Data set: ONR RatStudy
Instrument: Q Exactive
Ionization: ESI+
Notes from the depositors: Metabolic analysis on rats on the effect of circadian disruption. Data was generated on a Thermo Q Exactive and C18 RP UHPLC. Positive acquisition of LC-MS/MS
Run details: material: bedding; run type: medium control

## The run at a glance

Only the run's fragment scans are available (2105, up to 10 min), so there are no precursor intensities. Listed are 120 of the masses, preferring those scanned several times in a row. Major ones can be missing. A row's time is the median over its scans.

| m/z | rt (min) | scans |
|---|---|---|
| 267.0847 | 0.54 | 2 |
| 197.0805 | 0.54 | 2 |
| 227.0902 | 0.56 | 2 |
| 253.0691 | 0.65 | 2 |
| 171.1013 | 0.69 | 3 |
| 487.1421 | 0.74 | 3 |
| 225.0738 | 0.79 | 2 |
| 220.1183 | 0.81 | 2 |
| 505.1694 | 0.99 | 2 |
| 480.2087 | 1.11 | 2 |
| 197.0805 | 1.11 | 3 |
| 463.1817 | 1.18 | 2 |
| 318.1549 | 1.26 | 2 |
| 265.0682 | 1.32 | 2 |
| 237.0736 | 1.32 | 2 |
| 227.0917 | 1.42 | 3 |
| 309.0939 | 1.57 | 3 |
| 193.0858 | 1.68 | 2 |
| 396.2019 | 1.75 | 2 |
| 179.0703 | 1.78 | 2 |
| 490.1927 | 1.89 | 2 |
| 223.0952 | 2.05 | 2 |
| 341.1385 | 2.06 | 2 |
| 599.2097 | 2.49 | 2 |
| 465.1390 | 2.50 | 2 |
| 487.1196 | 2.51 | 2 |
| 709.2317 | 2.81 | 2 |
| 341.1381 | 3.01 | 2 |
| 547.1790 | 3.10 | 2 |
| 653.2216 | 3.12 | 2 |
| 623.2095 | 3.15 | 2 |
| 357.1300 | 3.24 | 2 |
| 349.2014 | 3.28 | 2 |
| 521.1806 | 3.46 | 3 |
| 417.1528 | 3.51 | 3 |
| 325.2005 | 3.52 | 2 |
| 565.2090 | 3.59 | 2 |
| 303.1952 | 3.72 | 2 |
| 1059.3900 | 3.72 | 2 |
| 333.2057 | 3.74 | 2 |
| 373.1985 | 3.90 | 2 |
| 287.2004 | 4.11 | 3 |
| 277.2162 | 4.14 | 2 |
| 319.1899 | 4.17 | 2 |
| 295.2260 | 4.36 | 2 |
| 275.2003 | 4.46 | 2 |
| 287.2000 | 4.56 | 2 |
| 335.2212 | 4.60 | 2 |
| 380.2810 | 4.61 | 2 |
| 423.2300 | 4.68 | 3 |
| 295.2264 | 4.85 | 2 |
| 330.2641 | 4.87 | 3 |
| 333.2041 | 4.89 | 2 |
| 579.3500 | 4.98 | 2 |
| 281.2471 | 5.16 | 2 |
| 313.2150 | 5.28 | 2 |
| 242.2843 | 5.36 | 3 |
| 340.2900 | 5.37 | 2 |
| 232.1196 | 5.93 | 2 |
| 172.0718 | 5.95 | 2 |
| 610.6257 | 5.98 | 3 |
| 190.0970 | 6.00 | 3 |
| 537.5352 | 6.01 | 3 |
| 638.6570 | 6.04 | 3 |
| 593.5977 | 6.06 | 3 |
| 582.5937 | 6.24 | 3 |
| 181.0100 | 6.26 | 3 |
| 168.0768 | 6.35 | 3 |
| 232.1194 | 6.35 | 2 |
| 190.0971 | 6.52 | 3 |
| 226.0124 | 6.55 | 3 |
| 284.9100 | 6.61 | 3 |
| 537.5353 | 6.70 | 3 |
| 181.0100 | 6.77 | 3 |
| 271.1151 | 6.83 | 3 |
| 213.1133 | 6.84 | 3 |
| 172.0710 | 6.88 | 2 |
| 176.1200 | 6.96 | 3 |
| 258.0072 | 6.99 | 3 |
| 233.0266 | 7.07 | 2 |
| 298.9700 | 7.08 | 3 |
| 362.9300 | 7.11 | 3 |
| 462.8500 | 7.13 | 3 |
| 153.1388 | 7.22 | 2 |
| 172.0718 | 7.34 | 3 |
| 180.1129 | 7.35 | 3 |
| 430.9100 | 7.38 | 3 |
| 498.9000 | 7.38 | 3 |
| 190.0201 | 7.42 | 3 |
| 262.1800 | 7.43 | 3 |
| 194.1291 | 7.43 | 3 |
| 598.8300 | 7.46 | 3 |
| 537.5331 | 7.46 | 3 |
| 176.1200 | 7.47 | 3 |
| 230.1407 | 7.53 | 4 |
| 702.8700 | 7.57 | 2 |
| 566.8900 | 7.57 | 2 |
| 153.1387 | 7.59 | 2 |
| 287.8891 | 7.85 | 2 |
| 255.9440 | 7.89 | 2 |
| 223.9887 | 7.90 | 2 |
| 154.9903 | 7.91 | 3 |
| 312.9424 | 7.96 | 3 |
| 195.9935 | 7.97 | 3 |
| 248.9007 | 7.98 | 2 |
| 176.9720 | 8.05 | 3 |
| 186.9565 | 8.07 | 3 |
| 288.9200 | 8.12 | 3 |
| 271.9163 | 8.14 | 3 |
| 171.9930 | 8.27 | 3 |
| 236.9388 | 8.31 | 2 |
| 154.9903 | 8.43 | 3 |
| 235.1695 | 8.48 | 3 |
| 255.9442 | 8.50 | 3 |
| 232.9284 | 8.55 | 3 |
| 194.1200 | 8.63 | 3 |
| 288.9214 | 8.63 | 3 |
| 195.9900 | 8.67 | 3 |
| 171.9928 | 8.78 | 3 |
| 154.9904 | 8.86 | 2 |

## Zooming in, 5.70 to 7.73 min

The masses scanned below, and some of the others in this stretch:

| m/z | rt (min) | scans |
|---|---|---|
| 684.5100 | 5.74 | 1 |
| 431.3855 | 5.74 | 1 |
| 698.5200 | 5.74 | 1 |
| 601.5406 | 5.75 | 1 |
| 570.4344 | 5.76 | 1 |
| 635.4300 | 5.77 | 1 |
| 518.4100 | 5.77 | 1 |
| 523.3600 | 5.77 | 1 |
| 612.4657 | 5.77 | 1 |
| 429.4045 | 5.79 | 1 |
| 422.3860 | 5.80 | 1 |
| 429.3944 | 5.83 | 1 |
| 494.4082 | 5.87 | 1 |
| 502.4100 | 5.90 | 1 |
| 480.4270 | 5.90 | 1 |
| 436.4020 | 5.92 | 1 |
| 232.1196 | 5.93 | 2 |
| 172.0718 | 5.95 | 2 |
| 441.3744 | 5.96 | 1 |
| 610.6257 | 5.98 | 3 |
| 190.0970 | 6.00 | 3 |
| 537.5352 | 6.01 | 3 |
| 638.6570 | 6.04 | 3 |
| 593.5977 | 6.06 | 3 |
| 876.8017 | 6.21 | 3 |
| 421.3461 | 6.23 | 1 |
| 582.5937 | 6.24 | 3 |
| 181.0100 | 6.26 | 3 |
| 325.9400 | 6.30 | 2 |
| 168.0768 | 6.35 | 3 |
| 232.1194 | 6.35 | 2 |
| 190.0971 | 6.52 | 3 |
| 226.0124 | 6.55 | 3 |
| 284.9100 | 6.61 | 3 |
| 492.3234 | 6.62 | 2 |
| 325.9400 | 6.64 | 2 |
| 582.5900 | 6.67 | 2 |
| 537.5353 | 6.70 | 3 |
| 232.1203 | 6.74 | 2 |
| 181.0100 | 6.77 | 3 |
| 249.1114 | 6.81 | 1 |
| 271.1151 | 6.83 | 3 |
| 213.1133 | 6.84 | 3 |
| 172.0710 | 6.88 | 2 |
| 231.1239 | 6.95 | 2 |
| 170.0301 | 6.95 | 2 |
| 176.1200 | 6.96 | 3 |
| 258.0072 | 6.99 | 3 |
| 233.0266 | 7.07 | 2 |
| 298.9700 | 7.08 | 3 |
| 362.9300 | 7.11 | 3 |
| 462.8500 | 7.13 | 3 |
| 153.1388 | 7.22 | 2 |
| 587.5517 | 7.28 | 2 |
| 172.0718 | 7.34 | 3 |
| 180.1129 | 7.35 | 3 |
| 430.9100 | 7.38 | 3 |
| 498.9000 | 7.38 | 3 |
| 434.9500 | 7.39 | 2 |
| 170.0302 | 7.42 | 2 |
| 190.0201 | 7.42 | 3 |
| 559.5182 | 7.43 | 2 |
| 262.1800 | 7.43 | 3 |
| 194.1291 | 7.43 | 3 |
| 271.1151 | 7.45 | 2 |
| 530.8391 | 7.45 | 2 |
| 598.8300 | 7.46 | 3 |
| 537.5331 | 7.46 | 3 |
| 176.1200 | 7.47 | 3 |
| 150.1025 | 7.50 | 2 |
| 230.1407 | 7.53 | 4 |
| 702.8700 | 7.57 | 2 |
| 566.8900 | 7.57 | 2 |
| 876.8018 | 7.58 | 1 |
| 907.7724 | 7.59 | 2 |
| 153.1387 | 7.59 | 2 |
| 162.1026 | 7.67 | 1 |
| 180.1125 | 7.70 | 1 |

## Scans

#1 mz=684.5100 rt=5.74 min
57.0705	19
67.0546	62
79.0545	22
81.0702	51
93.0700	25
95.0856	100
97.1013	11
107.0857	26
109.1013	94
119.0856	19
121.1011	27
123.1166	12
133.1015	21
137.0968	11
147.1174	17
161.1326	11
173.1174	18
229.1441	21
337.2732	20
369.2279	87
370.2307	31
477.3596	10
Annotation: Tentative composition C38H70NO9+.
Fragment ions:
  477.3596: C29H49O5+
  369.2279: C20H33O6+
  337.2732: C21H37O3+
  229.1441: C12H21O4+
  173.1174: C9H17O3+
  161.1326: C12H17+
  147.1174: C11H15+
  137.0968: C9H13O+
  133.1015: C10H13+
  123.1166: C9H15+
  121.1011: C9H13+
  119.0856: C9H11+
  109.1013: C8H13+
  107.0857: C8H11+
  97.1013: C7H13+
  95.0856: C7H11+
  93.0700: C7H9+
  81.0702: C6H9+
  79.0545: C6H7+
  67.0546: C5H7+
  57.0705: C4H9+

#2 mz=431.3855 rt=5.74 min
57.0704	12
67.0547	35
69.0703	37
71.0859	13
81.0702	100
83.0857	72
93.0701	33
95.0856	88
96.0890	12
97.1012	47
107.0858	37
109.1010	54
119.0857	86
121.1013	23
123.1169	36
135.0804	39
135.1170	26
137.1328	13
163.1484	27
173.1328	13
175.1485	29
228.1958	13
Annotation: C29H51O2+; most likely C29H50O2 as [M+H]+. No structure assigned. This scan alone may not settle the call.
Fragment ions:
  175.1485: C13H19+
  173.1328: C13H17+
  163.1484: C12H19+
  137.1328: C10H17+
  135.1170: C10H15+
  135.0804: C9H11O+
  123.1169: C9H15+
  121.1013: C9H13+
  119.0857: C9H11+
  109.1010: C8H13+
  107.0858: C8H11+
  97.1012: C7H13+
  95.0856: C7H11+
  93.0701: C7H9+
  83.0857: C6H11+
  81.0702: C6H9+
  71.0859: C5H11+
  69.0703: C5H9+
  67.0547: C5H7+
  57.0704: C4H9+

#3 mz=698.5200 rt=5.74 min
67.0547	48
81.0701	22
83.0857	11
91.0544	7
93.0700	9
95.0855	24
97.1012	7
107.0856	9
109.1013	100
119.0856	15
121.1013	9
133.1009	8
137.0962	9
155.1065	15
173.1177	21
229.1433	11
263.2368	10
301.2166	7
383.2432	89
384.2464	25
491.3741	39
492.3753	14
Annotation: Candidate ion formulas, none certain: C39H72NO9+ 0.61. If right, neutral C39H71NO9, [M+H]+. If C39H72NO9+: fragment formulas: 491.3741 C30H51O5+, 383.2432 C21H35O6+, 301.2166 C20H29O2+, 263.2368 C18H31O+, 229.1433 C12H21O4+, 173.1177 C9H17O3+, 155.1065 C9H15O2+, 137.0962 C9H13O+, 133.1009 C10H13+, 121.1013 C9H13+, 119.0856 C9H11+, 109.1013 C8H13+, 107.0856 C8H11+, 97.1012 C7H13+, 95.0855 C7H11+, 93.0700 C7H9+, 91.0544 C7H7+, 83.0857 C6H11+, 81.0701 C6H9+, 67.0547 C5H7+. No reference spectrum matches.

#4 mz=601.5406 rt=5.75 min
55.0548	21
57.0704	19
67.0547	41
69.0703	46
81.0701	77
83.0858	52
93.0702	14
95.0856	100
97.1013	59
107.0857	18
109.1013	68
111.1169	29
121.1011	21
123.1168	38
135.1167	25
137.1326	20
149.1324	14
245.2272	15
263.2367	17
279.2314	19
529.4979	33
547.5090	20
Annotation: C36H73O6+; most likely C36H72O6 as [M+H]+. No structure assigned.
Fragment ions:
  547.5090: C36H67O3+ (loss of 3 H2O)
  529.4979: C36H65O2+
  279.2314: C18H31O2+
  263.2367: C18H31O+
  245.2272: C18H29+
  149.1324: C11H17+
  137.1326: C10H17+
  135.1167: C10H15+
  123.1168: C9H15+
  121.1011: C9H13+
  111.1169: C8H15+
  109.1013: C8H13+
  107.0857: C8H11+
  97.1013: C7H13+
  95.0856: C7H11+
  93.0702: C7H9+
  83.0858: C6H11+
  81.0701: C6H9+
  69.0703: C5H9+
  67.0547: C5H7+
  57.0704: C4H9+
  55.0548: C4H7+

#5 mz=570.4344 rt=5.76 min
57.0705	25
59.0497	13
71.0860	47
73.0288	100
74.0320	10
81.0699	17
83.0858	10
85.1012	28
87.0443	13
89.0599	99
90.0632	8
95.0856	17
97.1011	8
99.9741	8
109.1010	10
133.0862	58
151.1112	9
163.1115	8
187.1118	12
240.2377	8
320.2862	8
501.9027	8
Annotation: Small ions: 109.1010 C8H13+, 97.1011 C7H13+, 95.0856 C7H11+, 89.0599 C4H9O2+, 87.0443 C4H7O2+, 85.1012 C6H13+, 83.0858 C6H11+, 81.0699 C6H9+, 73.0288 C3H5O2+, 71.0860 C5H11+, 59.0497 C3H7O+, 57.0705 C4H9+. Candidate ion formulas, none certain: C32H60NO7+ 0.29. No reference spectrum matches.

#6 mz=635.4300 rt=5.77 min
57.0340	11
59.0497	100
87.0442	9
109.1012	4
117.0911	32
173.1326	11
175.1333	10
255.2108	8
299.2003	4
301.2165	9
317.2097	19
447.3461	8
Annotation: Tentative composition C40H59O6+. This scan alone may not settle the call.
Fragment ions:
  447.3461: C28H47O4+
  317.2097: C20H29O3+
  301.2165: C20H29O2+
  299.2003: C20H27O2+
  255.2108: C19H27+
  175.1333: C9H19O3+
  173.1326: C13H17+
  117.0911: C6H13O2+
  109.1012: C8H13+
  87.0442: C4H7O2+
  59.0497: C3H7O+
  57.0340: C3H5O+

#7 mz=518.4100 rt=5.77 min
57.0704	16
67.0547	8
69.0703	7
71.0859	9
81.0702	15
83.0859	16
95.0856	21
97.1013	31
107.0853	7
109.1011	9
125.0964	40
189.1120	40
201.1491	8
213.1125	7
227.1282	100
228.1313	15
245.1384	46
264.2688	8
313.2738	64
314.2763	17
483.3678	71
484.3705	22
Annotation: Small ions: 109.1011 C8H13+, 107.0853 C8H11+, 97.1013 C7H13+, 95.0856 C7H11+, 83.0859 C6H11+, 81.0702 C6H9+, 71.0859 C5H11+, 69.0703 C5H9+, 67.0547 C5H7+, 57.0704 C4H9+. No formula scored well. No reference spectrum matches.

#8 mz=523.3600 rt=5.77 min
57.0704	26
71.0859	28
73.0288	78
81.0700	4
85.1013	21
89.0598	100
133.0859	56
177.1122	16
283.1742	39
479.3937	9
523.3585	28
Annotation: Tentative composition C28H52NaO7+.
Fragment ions:
  523.3585: C28H52NaO7+ (precursor)
  283.1742: C12H27O7+
  85.1013: C6H13+
  81.0700: C6H9+
  73.0288: C3H5O2+
  71.0859: C5H11+
  57.0704: C4H9+

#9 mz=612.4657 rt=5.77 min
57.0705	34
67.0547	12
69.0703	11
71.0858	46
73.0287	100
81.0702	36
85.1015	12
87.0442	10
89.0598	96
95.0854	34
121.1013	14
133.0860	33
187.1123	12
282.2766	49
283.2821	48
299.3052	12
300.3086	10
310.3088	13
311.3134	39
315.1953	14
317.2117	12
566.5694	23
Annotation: C31H66NO10+; most likely C31H62O10 as [M+NH4]+. No structure assigned. This scan alone may not settle the call.
Fragment ions:
  317.2117: C20H29O3+
  315.1953: C20H27O3+
  310.3088: C20H40NO+
  187.1123: C13H15O+
  133.0860: C6H13O3+
  121.1013: C9H13+
  95.0854: C7H11+
  89.0598: C4H9O2+
  87.0442: C4H7O2+
  85.1015: C6H13+
  81.0702: C6H9+
  73.0287: C3H5O2+
  71.0858: C5H11+
  69.0703: C5H9+
  67.0547: C5H7+
  57.0705: C4H9+

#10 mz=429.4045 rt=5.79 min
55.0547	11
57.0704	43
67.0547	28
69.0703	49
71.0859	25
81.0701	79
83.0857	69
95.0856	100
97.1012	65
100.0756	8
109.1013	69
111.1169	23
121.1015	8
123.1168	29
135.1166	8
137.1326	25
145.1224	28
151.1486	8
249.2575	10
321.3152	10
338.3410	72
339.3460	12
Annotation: The ion is C25H53N2O3+. This scan alone may not settle the call.
Fragment ions:
  338.3410: C22H44NO+ (loss of C3H9NO2)
  321.3152: C22H41O+
  151.1486: C11H19+
  145.1224: C8H17O2+
  137.1326: C10H17+
  135.1166: C10H15+
  123.1168: C9H15+
  121.1015: C9H13+
  111.1169: C8H15+
  109.1013: C8H13+
  100.0756: C5H10NO+
  97.1012: C7H13+
  95.0856: C7H11+
  83.0857: C6H11+
  81.0701: C6H9+
  71.0859: C5H11+
  69.0703: C5H9+
  67.0547: C5H7+
  57.0704: C4H9+
  55.0547: C4H7+

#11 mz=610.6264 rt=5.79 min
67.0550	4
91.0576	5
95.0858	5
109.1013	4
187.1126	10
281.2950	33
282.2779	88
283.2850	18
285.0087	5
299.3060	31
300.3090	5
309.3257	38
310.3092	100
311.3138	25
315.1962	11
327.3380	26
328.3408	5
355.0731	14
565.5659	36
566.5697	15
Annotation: Candidate ion formulas, none certain: C38H80N3O2+ 0.09. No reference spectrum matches.

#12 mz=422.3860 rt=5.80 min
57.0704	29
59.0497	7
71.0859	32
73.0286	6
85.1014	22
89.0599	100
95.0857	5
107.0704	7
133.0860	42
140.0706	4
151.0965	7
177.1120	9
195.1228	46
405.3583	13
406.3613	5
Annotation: [M+NH4]+ of C23H48O5; a weak lead is 2-[2-[2-(2-pentadecoxyethoxy)ethoxy]ethoxy]ethanol, CCCCCCCCCCCCCCCOCCOCCOCCOCCO or something close to it. Class: Organooxygen compounds.
Fragment ions:
  405.3583: C23H49O5+ (loss of NH3)
  195.1228: C8H19O5+
  151.0965: C6H15O4+
  107.0704: C4H11O3+
  95.0857: C7H11+
  85.1014: C6H13+
  73.0286: C3H5O2+
  71.0859: C5H11+
  59.0497: C3H7O+
  57.0704: C4H9+

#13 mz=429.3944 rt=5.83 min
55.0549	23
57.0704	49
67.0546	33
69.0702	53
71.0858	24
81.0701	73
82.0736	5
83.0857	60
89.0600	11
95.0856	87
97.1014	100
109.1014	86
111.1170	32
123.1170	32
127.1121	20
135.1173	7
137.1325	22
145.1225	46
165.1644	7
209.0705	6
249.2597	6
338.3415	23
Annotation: Tentative composition C26H53O4+.
Fragment ions:
  165.1644: C12H21+
  145.1225: C8H17O2+
  137.1325: C10H17+
  135.1173: C10H15+
  127.1121: C8H15O+
  123.1170: C9H15+
  111.1170: C8H15+
  109.1014: C8H13+
  97.1014: C7H13+
  95.0856: C7H11+
  83.0857: C6H11+
  81.0701: C6H9+
  71.0858: C5H11+
  69.0702: C5H9+
  67.0546: C5H7+
  57.0704: C4H9+
  55.0549: C4H7+

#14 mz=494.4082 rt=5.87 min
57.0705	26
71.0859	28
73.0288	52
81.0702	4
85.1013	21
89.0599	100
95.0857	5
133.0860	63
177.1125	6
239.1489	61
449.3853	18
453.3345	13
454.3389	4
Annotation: C26H56NO7+; most likely C26H52O7 as [M+NH4]+. No structure assigned. Class: Carboxylic acids and derivatives.
Candidates for C26H52O7 [M+NH4]+, with the chance of each:
  CCCCCCCCCCCCCCCOCCOCCOCCOCCOCCOC=O (in silico) 9%
  CCCCCCCCCCCCCCCC(=O)OCCOCCOCCOCCOCCO 5%
  something else 86%
Fragment ions:
  449.3853: C25H53O6+ (loss of CH3NO)
  239.1489: C10H23O6+
  95.0857: C7H11+
  85.1013: C6H13+
  81.0702: C6H9+
  73.0288: C3H5O2+
  71.0859: C5H11+
  57.0705: C4H9+

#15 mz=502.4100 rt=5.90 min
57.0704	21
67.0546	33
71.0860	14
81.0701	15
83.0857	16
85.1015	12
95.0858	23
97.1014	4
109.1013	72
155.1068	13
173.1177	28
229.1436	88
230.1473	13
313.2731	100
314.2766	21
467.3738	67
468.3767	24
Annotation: Tentative composition C28H56NO6+.
Fragment ions:
  467.3738: C28H51O5+ (loss of H2O + NH3)
  313.2731: C19H37O3+
  229.1436: C12H21O4+
  173.1177: C9H17O3+
  155.1068: C9H15O2+
  109.1013: C8H13+
  97.1014: C7H13+
  95.0858: C7H11+
  85.1015: C6H13+
  83.0857: C6H11+
  81.0701: C6H9+
  71.0860: C5H11+
  67.0546: C5H7+
  57.0704: C4H9+

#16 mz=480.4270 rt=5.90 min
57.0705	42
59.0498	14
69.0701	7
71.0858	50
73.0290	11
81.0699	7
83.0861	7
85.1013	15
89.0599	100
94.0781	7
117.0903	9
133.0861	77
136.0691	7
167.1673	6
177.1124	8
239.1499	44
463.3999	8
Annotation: C26H58NO6+; most likely C26H54O6 as [M+NH4]+. No structure assigned. Class: Organooxygen compounds.
Candidates for C26H54O6 [M+NH4]+, with the chance of each:
  2-[2-[2-[2-(2-hexadecoxyethoxy)ethoxy]ethoxy]ethoxy]ethanol, CCCCCCCCCCCCCCCCOCCOCCOCCOCCOCCO 48%
  something else 52%
Fragment ions:
  463.3999: C26H55O6+ (loss of NH3)
  239.1499: C10H23O6+
  117.0903: C6H13O2+
  85.1013: C6H13+
  83.0861: C6H11+
  81.0699: C6H9+
  73.0290: C3H5O2+
  71.0858: C5H11+
  69.0701: C5H9+
  59.0498: C3H7O+
  57.0705: C4H9+

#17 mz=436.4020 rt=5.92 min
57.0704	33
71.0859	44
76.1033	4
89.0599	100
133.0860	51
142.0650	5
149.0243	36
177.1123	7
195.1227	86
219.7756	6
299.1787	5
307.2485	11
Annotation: C24H54NO5+; most likely C24H50O5 as [M+NH4]+. No structure assigned. Class: Organooxygen compounds.
Candidates for C24H50O5 [M+NH4]+, with the chance of each:
  2-[2-[2-(2-hexadecoxyethoxy)ethoxy]ethoxy]ethanol, CCCCCCCCCCCCCCCCOCCOCCOCCOCCO 51%
  something else 49%
Fragment ions:
  307.2485: C16H35O5+
  195.1227: C8H19O5+
  71.0859: C5H11+
  57.0704: C4H9+

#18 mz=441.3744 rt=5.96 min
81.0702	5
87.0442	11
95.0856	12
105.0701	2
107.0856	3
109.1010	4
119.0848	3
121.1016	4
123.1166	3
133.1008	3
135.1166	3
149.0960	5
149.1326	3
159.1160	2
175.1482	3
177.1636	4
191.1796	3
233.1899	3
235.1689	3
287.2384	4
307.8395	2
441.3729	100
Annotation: Formula C30H48O2, ion [M+H]+. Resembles 11-oxo-alpha-amyrin (C12(C)CCC(C)C(C)C1C1=CC(=O)C3C4(C)CCC(O)C(C)(C)C4CCC3(C)C1(C)CC2) but not peak for peak; possibly an isomer. Class: Prenol lipids.
Fragment ions:
  441.3729: C30H49O2+ (precursor)
  287.2384: C20H31O+
  235.1689: C15H23O2+
  233.1899: C16H25O+
  191.1796: C14H23+
  177.1636: C13H21+
  175.1482: C13H19+
  149.1326: C11H17+
  149.0960: C10H13O+
  135.1166: C10H15+
  133.1008: C10H13+
  123.1166: C9H15+
  121.1016: C9H13+
  119.0848: C9H11+
  109.1010: C8H13+
  107.0856: C8H11+
  95.0856: C7H11+
  81.0702: C6H9+

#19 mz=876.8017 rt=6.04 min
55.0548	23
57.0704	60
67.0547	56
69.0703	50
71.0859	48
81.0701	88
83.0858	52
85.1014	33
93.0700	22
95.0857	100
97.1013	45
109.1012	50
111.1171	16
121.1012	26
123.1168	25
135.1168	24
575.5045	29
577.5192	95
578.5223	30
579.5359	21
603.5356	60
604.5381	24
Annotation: triacylglycerol; TG 52:2; C55H102O6; [M+NH4]+.
Fragment ions:
  603.5356: C39H71O4+
  579.5359: C37H71O4+
  577.5192: C37H69O4+
  575.5045: C37H67O4+
  135.1168: C10H15+
  123.1168: C9H15+
  121.1012: C9H13+
  111.1171: C8H15+
  109.1012: C8H13+
  97.1013: C7H13+
  95.0857: C7H11+
  93.0700: C7H9+
  85.1014: C6H13+
  83.0858: C6H11+
  81.0701: C6H9+
  71.0859: C5H11+
  69.0703: C5H9+
  67.0547: C5H7+
  57.0704: C4H9+
  55.0548: C4H7+

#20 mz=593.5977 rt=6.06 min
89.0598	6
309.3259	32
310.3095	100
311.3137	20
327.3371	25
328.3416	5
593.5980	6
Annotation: Likely CCCCCCCCCCCCCCCCCC(=O)NCCNC(=O)CCCCCCCCCCCCCCCCC or a close isomer (C38H76N2O2, [M+H]+). Class: Fatty Acyls.
Fragment ions:
  593.5980: C38H77N2O2+ (precursor)
  327.3371: C20H43N2O+
  310.3095: C20H40NO+
  309.3259: C20H41N2+

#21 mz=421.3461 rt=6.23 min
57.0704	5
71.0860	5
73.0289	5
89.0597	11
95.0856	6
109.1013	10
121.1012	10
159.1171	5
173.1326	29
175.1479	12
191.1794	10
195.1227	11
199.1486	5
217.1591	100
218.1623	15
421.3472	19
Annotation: The ion is C30H45O+.
Fragment ions:
  421.3472: C30H45O+ (precursor)
  217.1591: C15H21O+
  199.1486: C15H19+
  191.1794: C14H23+
  175.1479: C13H19+
  173.1326: C13H17+
  159.1171: C12H15+
  121.1012: C9H13+
  109.1013: C8H13+
  95.0856: C7H11+
  71.0860: C5H11+
  57.0704: C4H9+

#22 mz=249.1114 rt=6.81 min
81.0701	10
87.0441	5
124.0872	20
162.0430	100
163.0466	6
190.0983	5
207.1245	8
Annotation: Tentative composition C14H17O4+. This spectrum alone may not be enough to confirm it. Much of the strong signal is not assigned to this ion.

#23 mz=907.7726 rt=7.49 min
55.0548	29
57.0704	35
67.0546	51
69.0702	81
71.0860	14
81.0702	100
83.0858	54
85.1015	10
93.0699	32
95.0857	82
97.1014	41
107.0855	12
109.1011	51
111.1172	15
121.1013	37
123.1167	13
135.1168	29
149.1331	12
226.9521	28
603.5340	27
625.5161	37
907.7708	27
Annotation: Tentative composition C57H104NaO6+.
Fragment ions:
  907.7708: C57H104NaO6+ (precursor)
  149.1331: C11H17+
  135.1168: C10H15+
  123.1167: C9H15+
  121.1013: C9H13+
  111.1172: C8H15+
  109.1011: C8H13+
  107.0855: C8H11+
  97.1014: C7H13+
  95.0857: C7H11+
  93.0699: C7H9+
  85.1015: C6H13+
  83.0858: C6H11+
  81.0702: C6H9+
  71.0860: C5H11+
  69.0702: C5H9+
  67.0546: C5H7+
  57.0704: C4H9+
  55.0548: C4H7+

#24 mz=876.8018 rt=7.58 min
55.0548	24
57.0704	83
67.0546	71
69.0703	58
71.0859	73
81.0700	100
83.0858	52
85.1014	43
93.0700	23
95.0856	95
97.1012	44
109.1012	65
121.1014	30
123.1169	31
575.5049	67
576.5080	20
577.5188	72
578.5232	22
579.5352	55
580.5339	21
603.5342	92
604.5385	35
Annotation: The ion is C55H106NO6+. Class: Glycerolipids.
Fragment ions:
  603.5342: C39H71O4+
  580.5339: C36H70NO4+
  579.5352: C37H71O4+
  577.5188: C37H69O4+
  575.5049: C37H67O4+
  123.1169: C9H15+
  121.1014: C9H13+
  109.1012: C8H13+
  97.1012: C7H13+
  95.0856: C7H11+
  93.0700: C7H9+
  85.1014: C6H13+
  83.0858: C6H11+
  81.0700: C6H9+
  71.0859: C5H11+
  69.0703: C5H9+
  67.0546: C5H7+
  57.0704: C4H9+
  55.0548: C4H7+

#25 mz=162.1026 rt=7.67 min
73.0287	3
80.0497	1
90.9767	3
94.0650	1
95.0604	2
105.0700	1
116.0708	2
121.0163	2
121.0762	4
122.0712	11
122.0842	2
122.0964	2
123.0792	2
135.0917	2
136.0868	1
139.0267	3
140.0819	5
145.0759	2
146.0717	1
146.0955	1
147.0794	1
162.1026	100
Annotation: The ion is C9H12N3+.
Fragment ions:
  162.1026: C9H12N3+ (precursor)
  147.0794: C8H9N3+•
  146.0717: C8H8N3+ (loss of CH4)
  145.0759: C9H9N2+ (loss of NH3)
  136.0868: C7H10N3+ (loss of C2H2)
  135.0917: C8H11N2+ (loss of HCN)
  123.0792: C6H9N3+•
  122.0964: C8H12N+ (loss of CN2)
  122.0842: C7H10N2+•
  122.0712: C6H8N3+ (loss of C3H4)
  121.0762: C7H9N2+ (loss of C2H3N)
  105.0700: C8H9+ (loss of CH3N3)
  95.0604: C5H7N2+ (loss of C4H5N)
  94.0650: C6H8N+ (loss of C3H4N2)
  80.0497: C5H6N+ (loss of C4H6N2)

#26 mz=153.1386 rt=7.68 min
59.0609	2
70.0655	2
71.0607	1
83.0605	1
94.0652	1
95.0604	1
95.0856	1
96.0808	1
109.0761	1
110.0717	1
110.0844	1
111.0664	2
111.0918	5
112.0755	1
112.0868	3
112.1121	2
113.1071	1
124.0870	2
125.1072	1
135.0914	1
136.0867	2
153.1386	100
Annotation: The ion is C9H17N2+.
Fragment ions:
  153.1386: C9H17N2+ (precursor)
  125.1072: C7H13N2+ (loss of C2H4)
  113.1071: C6H13N2+ (loss of C3H4)
  112.1121: C7H14N+ (loss of C2H3N)
  111.0918: C6H11N2+ (loss of C3H6)
  109.0761: C6H9N2+ (loss of C3H8)
  96.0808: C6H10N+ (loss of C3H7N)
  95.0856: C7H11+ (loss of C2H6N2)
  95.0604: C5H7N2+ (loss of C4H10)
  94.0652: C6H8N+ (loss of C3H9N)
  83.0605: C4H7N2+ (loss of C5H10)
  71.0607: C3H7N2+ (loss of C6H10)
  70.0655: C4H8N+ (loss of C5H9N)
  59.0609: C2H7N2+ (loss of C7H10)

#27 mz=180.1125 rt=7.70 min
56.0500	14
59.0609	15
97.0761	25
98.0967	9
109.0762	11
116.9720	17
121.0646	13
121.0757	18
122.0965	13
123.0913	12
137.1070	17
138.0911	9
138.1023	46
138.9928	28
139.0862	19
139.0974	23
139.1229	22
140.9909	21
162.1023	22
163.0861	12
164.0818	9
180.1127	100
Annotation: The ion is C9H14N3O+.
Fragment ions:
  180.1127: C9H14N3O+ (precursor)
  164.0818: C8H10N3O+ (loss of CH4)
  163.0861: C9H11N2O+ (loss of NH3)
  162.1023: C9H12N3+ (loss of H2O)
  139.0862: C7H11N2O+ (loss of C2H3N)
  138.1023: C7H12N3+ (loss of C2H2O)
  138.0911: C8H12NO+ (loss of CH2N2)
  137.1070: C8H13N2+ (loss of HNCO)
  123.0913: C7H11N2+ (loss of C2H3NO)
  122.0965: C8H12N+ (loss of CH2N2O)
  121.0757: C7H9N2+ (loss of C2H5NO)
  121.0646: C8H9O+ (loss of CH5N3)
  109.0762: C6H9N2+ (loss of C3H5NO)
  98.0967: C6H12N+ (loss of C3H2N2O)
  97.0761: C5H9N2+ (loss of C4H5NO)
  59.0609: C2H7N2+
  56.0500: C3H6N+

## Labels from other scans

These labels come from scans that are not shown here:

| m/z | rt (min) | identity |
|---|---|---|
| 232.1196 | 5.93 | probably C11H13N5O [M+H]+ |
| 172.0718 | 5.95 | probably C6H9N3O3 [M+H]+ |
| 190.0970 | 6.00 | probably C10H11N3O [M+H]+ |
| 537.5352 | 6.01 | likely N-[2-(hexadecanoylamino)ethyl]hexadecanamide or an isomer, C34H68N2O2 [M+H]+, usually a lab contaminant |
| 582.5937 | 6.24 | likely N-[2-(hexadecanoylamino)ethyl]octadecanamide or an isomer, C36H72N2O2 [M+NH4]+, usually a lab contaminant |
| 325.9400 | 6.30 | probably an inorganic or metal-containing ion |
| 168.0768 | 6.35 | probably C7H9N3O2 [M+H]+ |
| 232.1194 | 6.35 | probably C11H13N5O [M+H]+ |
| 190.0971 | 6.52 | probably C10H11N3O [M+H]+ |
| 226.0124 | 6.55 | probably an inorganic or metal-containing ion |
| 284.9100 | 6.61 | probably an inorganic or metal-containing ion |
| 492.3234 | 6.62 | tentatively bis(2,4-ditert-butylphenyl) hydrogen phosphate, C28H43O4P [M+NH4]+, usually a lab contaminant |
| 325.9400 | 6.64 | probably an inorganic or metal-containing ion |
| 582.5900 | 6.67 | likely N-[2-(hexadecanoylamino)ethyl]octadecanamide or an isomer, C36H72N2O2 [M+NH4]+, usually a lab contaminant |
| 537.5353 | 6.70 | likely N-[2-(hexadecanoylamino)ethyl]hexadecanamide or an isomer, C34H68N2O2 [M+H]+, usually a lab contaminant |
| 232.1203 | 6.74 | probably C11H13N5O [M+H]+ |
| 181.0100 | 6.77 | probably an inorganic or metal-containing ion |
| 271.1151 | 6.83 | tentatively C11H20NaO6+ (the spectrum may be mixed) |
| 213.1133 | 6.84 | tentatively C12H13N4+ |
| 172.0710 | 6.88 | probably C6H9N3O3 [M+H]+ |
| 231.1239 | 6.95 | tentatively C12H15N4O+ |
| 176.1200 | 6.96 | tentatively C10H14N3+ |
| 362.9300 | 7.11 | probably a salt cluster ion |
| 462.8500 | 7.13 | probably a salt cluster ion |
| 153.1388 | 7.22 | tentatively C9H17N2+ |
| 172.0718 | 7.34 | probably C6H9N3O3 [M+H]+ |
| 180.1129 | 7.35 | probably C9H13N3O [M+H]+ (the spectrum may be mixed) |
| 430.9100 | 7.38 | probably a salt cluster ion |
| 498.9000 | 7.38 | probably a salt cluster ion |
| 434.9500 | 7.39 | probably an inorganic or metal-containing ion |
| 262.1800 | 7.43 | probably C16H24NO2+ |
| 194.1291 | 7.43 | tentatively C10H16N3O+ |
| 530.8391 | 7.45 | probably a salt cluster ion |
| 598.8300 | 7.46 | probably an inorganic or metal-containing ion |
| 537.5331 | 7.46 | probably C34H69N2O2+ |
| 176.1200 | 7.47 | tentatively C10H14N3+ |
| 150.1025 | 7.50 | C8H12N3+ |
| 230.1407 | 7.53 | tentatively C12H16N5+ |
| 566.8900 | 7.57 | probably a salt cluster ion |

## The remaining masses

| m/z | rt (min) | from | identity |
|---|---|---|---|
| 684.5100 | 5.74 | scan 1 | tentatively C38H70NO9+ |
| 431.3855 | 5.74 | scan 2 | probably C29H50O2 [M+H]+ |
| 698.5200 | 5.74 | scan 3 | not assigned |
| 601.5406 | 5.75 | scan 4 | probably C36H72O6 [M+H]+ |
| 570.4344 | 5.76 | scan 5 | not assigned |
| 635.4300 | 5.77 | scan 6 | tentatively C40H59O6+ |
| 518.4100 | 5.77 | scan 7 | not assigned |
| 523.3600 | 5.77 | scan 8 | tentatively C28H52NaO7+ |
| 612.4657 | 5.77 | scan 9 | probably C31H62O10 [M+NH4]+ |
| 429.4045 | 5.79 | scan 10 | probably C25H53N2O3+ |
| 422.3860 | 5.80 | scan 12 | tentatively 2-[2-[2-(2-pentadecoxyethoxy)ethoxy]ethoxy]ethanol or an isomer, C23H48O5 [M+NH4]+, usually a lab contaminant |
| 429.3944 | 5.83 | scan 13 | tentatively C26H53O4+ |
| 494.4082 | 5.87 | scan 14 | probably C26H52O7 [M+NH4]+, in a PEG-type series, so probably a contaminant |
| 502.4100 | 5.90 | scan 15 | tentatively C28H56NO6+ |
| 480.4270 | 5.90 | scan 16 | probably C26H54O6 [M+NH4]+ |
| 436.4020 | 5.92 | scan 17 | probably C24H50O5 [M+NH4]+ |
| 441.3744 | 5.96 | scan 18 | tentatively 11-oxo-alpha-amyrin or an isomer, C30H48O2 [M+H]+ |
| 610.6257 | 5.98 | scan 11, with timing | probably [M+NH4]+ of the molecule that gives 593.5977 (C38H76N2O2), usually a lab contaminant |
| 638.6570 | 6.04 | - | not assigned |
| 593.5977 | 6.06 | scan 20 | likely CCCCCCCCCCCCCCCCCC(=O)NCCNC(=O)CCCCCCCCCCCCCCCCC or an isomer, C38H76N2O2 [M+H]+, usually a lab contaminant |
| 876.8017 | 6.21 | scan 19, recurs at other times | TG 52:2, C55H102O6 [M+NH4]+ (perhaps background, or a peak's tail) |
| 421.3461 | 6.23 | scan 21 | C30H45O+ |
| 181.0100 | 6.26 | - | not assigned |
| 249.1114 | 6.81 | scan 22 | tentatively C14H17O4+ (the spectrum may be mixed) |
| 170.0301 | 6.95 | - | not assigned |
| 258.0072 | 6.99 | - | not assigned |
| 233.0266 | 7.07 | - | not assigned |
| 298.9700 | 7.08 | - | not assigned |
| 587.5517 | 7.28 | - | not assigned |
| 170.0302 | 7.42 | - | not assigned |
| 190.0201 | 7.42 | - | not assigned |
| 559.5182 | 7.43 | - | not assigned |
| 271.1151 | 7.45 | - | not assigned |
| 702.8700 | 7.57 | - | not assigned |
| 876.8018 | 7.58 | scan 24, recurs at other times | C55H106NO6+ (perhaps background, or a peak's tail) |
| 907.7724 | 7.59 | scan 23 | tentatively C57H104NaO6+ |
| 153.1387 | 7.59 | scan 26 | C9H17N2+ |
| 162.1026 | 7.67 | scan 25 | C9H12N3+ |
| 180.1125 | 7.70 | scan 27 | C9H14N3O+ |

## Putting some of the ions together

- At 6.06 min, 2 masses probably come from one molecule, likely CCCCCCCCCCCCCCCCCC(=O)NCCNC(=O)CCCCCCCCCCCCCCCCC or an isomer (C38H76N2O2), usually a lab contaminant: 593.5977 [M+H]+ and 610.6257 [M+NH4]+.